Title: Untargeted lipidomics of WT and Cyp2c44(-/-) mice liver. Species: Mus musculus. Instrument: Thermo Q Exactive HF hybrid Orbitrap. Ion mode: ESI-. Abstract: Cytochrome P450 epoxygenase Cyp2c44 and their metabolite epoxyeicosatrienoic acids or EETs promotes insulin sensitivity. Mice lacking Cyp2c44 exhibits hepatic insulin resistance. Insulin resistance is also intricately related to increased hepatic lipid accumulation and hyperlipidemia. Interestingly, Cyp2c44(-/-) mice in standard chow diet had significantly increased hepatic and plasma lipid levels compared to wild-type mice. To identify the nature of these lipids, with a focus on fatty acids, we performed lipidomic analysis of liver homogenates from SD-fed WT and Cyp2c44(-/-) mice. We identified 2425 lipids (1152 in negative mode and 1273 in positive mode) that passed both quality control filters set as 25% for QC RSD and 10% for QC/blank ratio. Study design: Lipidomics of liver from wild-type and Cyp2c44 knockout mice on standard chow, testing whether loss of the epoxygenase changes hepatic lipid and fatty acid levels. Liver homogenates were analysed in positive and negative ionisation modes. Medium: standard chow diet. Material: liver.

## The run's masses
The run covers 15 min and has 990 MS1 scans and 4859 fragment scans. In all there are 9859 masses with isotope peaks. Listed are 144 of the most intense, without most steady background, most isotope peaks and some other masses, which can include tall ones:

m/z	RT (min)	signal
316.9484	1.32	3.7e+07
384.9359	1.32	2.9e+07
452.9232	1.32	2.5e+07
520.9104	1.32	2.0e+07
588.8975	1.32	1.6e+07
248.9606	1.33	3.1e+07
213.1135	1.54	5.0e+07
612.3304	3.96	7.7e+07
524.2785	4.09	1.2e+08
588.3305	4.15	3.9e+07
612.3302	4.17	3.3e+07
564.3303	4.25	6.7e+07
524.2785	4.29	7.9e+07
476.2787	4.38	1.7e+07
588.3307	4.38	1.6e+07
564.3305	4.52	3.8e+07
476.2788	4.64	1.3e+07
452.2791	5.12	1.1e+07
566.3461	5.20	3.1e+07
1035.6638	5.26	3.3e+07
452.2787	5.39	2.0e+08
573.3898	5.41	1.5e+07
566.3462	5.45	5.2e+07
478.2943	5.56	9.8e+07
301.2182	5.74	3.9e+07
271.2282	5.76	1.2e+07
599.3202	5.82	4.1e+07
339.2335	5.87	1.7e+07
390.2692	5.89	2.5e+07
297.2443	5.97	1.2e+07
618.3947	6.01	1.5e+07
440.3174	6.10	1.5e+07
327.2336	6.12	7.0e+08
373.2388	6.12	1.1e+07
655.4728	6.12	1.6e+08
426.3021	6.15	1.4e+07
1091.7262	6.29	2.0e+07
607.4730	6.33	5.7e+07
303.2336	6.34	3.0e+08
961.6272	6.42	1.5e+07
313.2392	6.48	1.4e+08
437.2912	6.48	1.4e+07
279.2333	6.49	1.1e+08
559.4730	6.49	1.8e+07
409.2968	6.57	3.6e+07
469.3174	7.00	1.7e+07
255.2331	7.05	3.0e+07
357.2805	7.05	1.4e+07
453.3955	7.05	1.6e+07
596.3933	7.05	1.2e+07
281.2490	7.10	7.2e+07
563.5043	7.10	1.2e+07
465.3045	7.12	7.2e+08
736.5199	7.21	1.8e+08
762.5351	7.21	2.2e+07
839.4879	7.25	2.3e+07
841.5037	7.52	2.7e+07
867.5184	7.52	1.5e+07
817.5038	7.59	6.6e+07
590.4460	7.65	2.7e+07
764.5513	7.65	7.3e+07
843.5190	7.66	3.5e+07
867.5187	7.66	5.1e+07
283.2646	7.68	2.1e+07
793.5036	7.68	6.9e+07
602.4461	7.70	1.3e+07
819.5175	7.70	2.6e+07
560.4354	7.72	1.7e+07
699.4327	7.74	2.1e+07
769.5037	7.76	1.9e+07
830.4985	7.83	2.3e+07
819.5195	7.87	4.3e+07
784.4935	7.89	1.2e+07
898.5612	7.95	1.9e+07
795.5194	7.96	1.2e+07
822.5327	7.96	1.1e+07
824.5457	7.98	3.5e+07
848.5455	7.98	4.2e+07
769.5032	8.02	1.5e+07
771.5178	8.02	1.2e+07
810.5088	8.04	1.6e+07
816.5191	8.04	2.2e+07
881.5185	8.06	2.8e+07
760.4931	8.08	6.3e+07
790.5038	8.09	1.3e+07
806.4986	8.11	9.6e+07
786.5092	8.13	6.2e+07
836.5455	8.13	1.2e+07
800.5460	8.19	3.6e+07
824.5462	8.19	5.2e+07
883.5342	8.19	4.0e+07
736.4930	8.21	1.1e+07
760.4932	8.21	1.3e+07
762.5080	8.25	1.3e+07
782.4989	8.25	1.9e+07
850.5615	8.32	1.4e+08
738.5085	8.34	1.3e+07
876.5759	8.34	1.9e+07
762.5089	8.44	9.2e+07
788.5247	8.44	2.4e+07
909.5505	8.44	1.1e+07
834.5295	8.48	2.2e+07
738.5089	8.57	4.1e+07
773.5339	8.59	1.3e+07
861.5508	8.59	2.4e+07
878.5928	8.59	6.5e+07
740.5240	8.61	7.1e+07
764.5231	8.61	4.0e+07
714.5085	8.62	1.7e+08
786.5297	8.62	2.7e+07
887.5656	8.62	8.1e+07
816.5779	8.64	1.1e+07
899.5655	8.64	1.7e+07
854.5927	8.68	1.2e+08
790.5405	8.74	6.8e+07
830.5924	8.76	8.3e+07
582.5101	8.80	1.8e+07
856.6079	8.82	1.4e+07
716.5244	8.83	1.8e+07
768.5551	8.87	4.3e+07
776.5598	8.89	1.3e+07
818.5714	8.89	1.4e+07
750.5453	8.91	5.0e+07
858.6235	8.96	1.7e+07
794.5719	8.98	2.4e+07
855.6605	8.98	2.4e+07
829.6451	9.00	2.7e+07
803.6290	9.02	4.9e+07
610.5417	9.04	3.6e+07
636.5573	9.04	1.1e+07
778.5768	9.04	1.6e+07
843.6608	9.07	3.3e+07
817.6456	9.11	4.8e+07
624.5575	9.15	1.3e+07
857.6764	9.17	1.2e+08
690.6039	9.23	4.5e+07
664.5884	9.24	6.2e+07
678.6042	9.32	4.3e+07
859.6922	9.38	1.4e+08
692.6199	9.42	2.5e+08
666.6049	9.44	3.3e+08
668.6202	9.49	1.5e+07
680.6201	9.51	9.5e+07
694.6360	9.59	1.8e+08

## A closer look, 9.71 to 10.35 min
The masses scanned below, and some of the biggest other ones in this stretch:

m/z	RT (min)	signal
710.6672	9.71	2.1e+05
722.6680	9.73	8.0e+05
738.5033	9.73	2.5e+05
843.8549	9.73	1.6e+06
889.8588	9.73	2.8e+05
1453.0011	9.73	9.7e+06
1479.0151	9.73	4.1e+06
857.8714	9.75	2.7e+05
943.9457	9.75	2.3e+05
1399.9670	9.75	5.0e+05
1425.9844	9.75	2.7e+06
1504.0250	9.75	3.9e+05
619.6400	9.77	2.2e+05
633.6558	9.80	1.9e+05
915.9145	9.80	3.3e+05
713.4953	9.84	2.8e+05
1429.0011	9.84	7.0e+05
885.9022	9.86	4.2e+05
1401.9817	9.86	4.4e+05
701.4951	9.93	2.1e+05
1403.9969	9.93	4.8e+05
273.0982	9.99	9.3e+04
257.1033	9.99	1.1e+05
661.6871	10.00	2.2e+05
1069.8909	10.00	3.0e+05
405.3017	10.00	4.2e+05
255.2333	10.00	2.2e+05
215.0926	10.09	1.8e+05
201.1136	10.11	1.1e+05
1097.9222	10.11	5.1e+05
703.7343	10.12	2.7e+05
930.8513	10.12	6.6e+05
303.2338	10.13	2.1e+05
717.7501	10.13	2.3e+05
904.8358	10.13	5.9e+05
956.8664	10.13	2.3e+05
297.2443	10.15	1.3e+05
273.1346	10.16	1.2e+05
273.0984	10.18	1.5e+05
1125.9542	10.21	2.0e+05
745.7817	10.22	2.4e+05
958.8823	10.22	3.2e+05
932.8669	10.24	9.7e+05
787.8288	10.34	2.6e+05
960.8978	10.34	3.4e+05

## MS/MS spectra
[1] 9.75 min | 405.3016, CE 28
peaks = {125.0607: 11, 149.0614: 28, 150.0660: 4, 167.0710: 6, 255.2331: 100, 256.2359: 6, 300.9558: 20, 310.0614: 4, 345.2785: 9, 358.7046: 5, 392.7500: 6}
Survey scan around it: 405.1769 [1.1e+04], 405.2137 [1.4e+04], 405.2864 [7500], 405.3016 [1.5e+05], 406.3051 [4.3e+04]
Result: Ion formula C25H41O4-; adduct and structure open. Confidence 0.99.
Annotated peaks:
- 125.0607 C7H9O2-
- 149.0614 C9H9O2-
- 167.0710 C9H11O3-
- 255.2331 C16H31O2-

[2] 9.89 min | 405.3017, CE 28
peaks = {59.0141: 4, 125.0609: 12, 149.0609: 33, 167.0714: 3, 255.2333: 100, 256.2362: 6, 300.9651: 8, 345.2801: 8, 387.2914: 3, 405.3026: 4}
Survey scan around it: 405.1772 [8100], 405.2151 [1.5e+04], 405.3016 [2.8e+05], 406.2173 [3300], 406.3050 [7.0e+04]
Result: Ion formula C25H41O4-; adduct and structure open. Confidence 0.99.
Annotated peaks:
- 125.0609 C7H9O2-
- 149.0609 C9H9O2-
- 255.2333 C16H31O2-
- 345.2801 C23H37O2-
- 405.3026 precursor

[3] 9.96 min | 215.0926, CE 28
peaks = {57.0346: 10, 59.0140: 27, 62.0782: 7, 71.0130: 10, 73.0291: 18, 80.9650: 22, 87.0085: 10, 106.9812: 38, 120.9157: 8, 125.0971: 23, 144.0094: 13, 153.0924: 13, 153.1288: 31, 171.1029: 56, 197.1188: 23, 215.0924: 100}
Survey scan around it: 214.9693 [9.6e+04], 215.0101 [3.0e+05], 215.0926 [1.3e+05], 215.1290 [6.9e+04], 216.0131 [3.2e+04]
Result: Ion formula C10H15O5-; adduct and structure open. Confidence 1.00.
Annotated peaks:
- 57.0346 C3H5O-
- 59.0140 C2H3O2-
- 71.0130 C3H3O2-
- 73.0291 C3H5O2-
- 87.0085 C3H3O3-
- 125.0971 C8H13O-
- 153.0924 C9H13O2-
- 171.1029 C9H15O3-
- 215.0924 precursor

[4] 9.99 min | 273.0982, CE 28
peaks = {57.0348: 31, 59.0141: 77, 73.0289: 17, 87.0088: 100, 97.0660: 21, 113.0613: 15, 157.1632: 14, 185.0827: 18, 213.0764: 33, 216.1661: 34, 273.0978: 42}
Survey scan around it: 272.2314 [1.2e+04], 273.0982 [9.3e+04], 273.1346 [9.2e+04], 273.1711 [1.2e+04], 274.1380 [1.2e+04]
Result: Ion formula C12H17O7-; adduct and structure open. Confidence 0.99.
Annotated peaks:
- 57.0348 C3H5O-
- 59.0141 C2H3O2-
- 73.0289 C3H5O2-
- 87.0088 C3H3O3-
- 97.0660 C6H9O-
- 113.0613 C6H9O2-
- 185.0827 C9H13O4-
- 213.0764 C10H13O5-
- 273.0978 precursor

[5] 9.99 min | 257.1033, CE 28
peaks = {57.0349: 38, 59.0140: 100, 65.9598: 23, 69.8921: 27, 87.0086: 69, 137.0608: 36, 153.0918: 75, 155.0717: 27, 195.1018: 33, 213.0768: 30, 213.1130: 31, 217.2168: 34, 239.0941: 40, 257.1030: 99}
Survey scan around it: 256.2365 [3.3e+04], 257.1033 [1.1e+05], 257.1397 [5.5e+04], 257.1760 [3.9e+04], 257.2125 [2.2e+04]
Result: Ion formula C12H17O6-; adduct and structure open. Confidence 0.99.
Annotated peaks:
- 57.0349 C3H5O-
- 59.0140 C2H3O2-
- 87.0086 C3H3O3-
- 137.0608 C8H9O2-
- 153.0918 C9H13O2-
- 155.0717 C8H11O3-
- 213.0768 C10H13O5-
- 213.1130 C11H17O4-
- 257.1030 precursor

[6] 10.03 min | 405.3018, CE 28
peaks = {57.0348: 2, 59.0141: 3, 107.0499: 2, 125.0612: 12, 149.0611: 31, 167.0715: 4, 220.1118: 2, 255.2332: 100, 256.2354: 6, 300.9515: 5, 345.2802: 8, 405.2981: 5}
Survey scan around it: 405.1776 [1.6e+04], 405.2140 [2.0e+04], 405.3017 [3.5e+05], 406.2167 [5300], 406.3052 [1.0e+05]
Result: Ion formula C25H41O4-; adduct and structure open. Confidence 0.99.
Annotated peaks:
- 125.0612 C7H9O2-
- 149.0611 C9H9O2-
- 167.0715 C9H11O3-
- 255.2332 C16H31O2-
- 345.2802 C23H37O2-
- 405.2981 precursor

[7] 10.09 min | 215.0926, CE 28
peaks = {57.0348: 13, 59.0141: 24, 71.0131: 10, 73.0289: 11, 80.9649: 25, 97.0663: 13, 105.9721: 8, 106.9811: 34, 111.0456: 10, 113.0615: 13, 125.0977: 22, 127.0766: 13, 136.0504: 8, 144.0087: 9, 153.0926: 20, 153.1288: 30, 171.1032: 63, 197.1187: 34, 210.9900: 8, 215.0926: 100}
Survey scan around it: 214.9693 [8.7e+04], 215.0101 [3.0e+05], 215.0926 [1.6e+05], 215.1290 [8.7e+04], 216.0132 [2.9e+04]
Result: Ion formula C10H15O5-; adduct and structure open. Confidence 1.00.
Annotated peaks:
- 57.0348 C3H5O-
- 59.0141 C2H3O2-
- 71.0131 C3H3O2-
- 73.0289 C3H5O2-
- 97.0663 C6H9O-
- 111.0456 C6H7O2-
- 113.0615 C6H9O2-
- 125.0977 C8H13O-
- 127.0766 C7H11O2-
- 153.0926 C9H13O2-
- 171.1032 C9H15O3-
- 215.0926 precursor

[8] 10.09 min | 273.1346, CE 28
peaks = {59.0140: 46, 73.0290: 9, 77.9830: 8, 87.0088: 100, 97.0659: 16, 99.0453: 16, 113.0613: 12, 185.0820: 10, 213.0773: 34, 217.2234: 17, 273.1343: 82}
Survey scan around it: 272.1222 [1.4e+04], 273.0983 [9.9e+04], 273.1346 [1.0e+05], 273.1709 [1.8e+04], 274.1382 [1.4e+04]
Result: Ion formula C13H21O6-; adduct and structure open. Confidence 1.00.
Annotated peaks:
- 59.0140 C2H3O2-
- 73.0290 C3H5O2-
- 87.0088 C3H3O3-
- 97.0659 C6H9O-
- 99.0453 C5H7O2-
- 113.0613 C6H9O2-
- 185.0820 C9H13O4-
- 213.0773 C10H13O5-
- 273.1343 precursor

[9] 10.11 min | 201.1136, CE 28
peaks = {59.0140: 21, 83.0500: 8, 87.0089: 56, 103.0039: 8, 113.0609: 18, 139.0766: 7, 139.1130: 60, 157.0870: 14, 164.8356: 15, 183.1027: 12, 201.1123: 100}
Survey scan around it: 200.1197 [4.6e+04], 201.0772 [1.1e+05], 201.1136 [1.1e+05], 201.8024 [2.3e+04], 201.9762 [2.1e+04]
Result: Ion formula C10H17O4-; adduct and structure open. Confidence 1.00.
Annotated peaks:
- 59.0140 C2H3O2-
- 83.0500 C5H7O-
- 87.0089 C3H3O3-
- 103.0039 C3H3O4-
- 113.0609 C6H9O2-
- 139.0766 C8H11O2-
- 139.1130 C9H15O-
- 157.0870 C8H13O3-
- 183.1027 C10H15O3-
- 201.1123 precursor

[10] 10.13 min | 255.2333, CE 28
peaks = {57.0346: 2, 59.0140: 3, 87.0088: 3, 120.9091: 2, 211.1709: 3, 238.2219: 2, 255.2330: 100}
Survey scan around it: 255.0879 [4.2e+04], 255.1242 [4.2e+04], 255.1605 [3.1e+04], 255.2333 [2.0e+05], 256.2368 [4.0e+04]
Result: Ion formula C16H31O2-; adduct and structure open. Confidence 0.99. Likely class: Fatty Acyls. Possibly formed in the source.
Annotated peaks:
- 57.0346 C3H5O-
- 59.0140 C2H3O2-
- 211.1709 C13H23O2-
- 255.2330 precursor

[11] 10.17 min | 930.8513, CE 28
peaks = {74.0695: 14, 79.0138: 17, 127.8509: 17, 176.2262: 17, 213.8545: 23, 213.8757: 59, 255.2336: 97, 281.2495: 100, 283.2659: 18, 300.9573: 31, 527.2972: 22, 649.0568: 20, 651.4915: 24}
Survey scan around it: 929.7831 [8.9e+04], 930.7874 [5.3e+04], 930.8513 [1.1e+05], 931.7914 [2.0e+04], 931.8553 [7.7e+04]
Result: Ion formula probably C59H112NO6-.

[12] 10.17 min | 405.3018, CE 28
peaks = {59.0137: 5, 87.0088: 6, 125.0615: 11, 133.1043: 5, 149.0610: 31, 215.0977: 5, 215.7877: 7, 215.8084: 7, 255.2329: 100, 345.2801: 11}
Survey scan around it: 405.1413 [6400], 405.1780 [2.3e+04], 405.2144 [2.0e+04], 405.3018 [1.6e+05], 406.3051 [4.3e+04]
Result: Ion formula C25H41O4-; adduct and structure open. Confidence 0.99.
Annotated peaks:
- 59.0137 C2H3O2-
- 87.0088 C3H3O3-
- 125.0615 C7H9O2-
- 149.0610 C9H9O2-
- 255.2329 C16H31O2-
- 345.2801 C23H37O2-

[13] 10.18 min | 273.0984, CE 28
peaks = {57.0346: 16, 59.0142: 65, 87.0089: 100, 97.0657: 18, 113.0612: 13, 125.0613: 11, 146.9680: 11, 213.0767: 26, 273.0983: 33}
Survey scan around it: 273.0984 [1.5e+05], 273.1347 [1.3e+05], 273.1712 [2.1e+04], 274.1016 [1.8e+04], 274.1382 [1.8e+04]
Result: Ion formula C12H17O7-; adduct and structure open. Confidence 0.99.
Annotated peaks:
- 57.0346 C3H5O-
- 59.0142 C2H3O2-
- 87.0089 C3H3O3-
- 97.0657 C6H9O-
- 113.0612 C6H9O2-
- 125.0613 C7H9O2-
- 213.0767 C10H13O5-
- 273.0983 precursor

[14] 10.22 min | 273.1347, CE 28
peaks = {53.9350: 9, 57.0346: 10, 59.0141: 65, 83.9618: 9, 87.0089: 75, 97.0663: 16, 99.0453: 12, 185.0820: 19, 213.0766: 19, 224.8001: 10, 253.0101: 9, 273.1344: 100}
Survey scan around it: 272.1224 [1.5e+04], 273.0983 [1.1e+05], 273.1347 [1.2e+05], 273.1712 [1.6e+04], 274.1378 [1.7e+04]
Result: Ion formula C13H21O6-; adduct and structure open. Confidence 1.00.
Annotated peaks:
- 57.0346 C3H5O-
- 59.0141 C2H3O2-
- 87.0089 C3H3O3-
- 97.0663 C6H9O-
- 99.0453 C5H7O2-
- 185.0820 C9H13O4-
- 213.0766 C10H13O5-
- 273.1344 precursor

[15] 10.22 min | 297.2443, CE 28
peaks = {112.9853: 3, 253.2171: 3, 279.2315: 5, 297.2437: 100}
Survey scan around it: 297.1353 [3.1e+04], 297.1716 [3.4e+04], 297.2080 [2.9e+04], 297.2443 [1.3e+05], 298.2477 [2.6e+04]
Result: Ion formula C18H33O3-; adduct and structure open. The spectrum may be mixed.

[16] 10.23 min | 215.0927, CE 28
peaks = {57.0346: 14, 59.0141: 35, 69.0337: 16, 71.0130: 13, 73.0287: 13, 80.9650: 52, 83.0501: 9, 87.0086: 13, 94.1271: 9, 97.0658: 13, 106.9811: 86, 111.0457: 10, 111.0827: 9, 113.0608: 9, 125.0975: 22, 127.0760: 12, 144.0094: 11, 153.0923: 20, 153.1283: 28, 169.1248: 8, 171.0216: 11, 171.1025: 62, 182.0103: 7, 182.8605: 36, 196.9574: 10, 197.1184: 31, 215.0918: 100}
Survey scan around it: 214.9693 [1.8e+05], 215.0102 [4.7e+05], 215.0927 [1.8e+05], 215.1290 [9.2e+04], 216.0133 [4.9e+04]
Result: Ion formula C10H15O5-; adduct and structure open. The spectrum may be mixed.

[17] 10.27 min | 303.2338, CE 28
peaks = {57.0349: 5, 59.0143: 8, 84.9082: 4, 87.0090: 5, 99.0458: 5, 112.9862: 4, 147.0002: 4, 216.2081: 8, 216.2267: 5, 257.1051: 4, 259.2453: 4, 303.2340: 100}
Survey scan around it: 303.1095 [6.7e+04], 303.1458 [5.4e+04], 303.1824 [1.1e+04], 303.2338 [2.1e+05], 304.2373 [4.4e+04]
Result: Ion formula probably C20H31O2-. A better scan would help confirm this.

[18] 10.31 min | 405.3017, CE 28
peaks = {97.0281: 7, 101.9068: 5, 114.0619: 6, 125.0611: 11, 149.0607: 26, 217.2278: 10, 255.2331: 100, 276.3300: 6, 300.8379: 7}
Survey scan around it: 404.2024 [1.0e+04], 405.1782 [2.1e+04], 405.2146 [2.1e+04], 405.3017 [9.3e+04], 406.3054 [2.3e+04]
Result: Ion formula C25H41O4-; adduct and structure open. Confidence 0.98.
Annotated peaks:
- 125.0611 C7H9O2-
- 149.0607 C9H9O2-
- 255.2331 C16H31O2-

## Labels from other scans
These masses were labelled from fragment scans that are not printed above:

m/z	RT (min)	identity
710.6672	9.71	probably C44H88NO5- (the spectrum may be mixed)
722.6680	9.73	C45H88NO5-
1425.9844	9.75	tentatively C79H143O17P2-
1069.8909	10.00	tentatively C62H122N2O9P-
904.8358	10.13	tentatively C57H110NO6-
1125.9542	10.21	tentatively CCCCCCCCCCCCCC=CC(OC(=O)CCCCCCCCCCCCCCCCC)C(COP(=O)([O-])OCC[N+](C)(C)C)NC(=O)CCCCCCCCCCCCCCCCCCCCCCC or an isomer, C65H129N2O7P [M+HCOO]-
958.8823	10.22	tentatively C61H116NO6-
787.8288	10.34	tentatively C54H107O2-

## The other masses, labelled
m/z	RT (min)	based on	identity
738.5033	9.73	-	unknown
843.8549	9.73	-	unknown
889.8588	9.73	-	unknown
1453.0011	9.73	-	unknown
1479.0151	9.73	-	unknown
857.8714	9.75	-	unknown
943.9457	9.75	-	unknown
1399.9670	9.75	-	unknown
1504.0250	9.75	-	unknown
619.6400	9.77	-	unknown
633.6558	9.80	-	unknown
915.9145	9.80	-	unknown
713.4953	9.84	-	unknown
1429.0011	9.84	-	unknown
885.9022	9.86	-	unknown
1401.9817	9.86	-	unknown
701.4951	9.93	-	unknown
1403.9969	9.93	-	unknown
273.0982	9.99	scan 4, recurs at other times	C12H17O7- (perhaps background, or a peak's tail)
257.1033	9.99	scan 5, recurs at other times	C12H17O6- (perhaps background, or a peak's tail)
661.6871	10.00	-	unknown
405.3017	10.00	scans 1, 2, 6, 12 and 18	C25H41O4-
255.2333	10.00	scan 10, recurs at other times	C16H31O2- (perhaps background, or a peak's tail)
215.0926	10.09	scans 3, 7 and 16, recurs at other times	C10H15O5- (perhaps background, or a peak's tail)
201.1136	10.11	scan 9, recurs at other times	C10H17O4- (perhaps background, or a peak's tail)
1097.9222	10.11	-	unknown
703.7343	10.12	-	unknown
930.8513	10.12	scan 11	tentatively C59H112NO6-
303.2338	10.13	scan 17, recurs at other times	tentatively C20H31O2- (perhaps background, or a peak's tail)
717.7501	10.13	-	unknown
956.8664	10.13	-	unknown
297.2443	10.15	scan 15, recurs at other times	probably C18H33O3- (the spectrum may be mixed) (perhaps background, or a peak's tail)
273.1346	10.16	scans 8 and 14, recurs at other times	C13H21O6- (perhaps background, or a peak's tail)
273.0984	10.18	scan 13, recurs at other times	C12H17O7- (perhaps background, or a peak's tail)
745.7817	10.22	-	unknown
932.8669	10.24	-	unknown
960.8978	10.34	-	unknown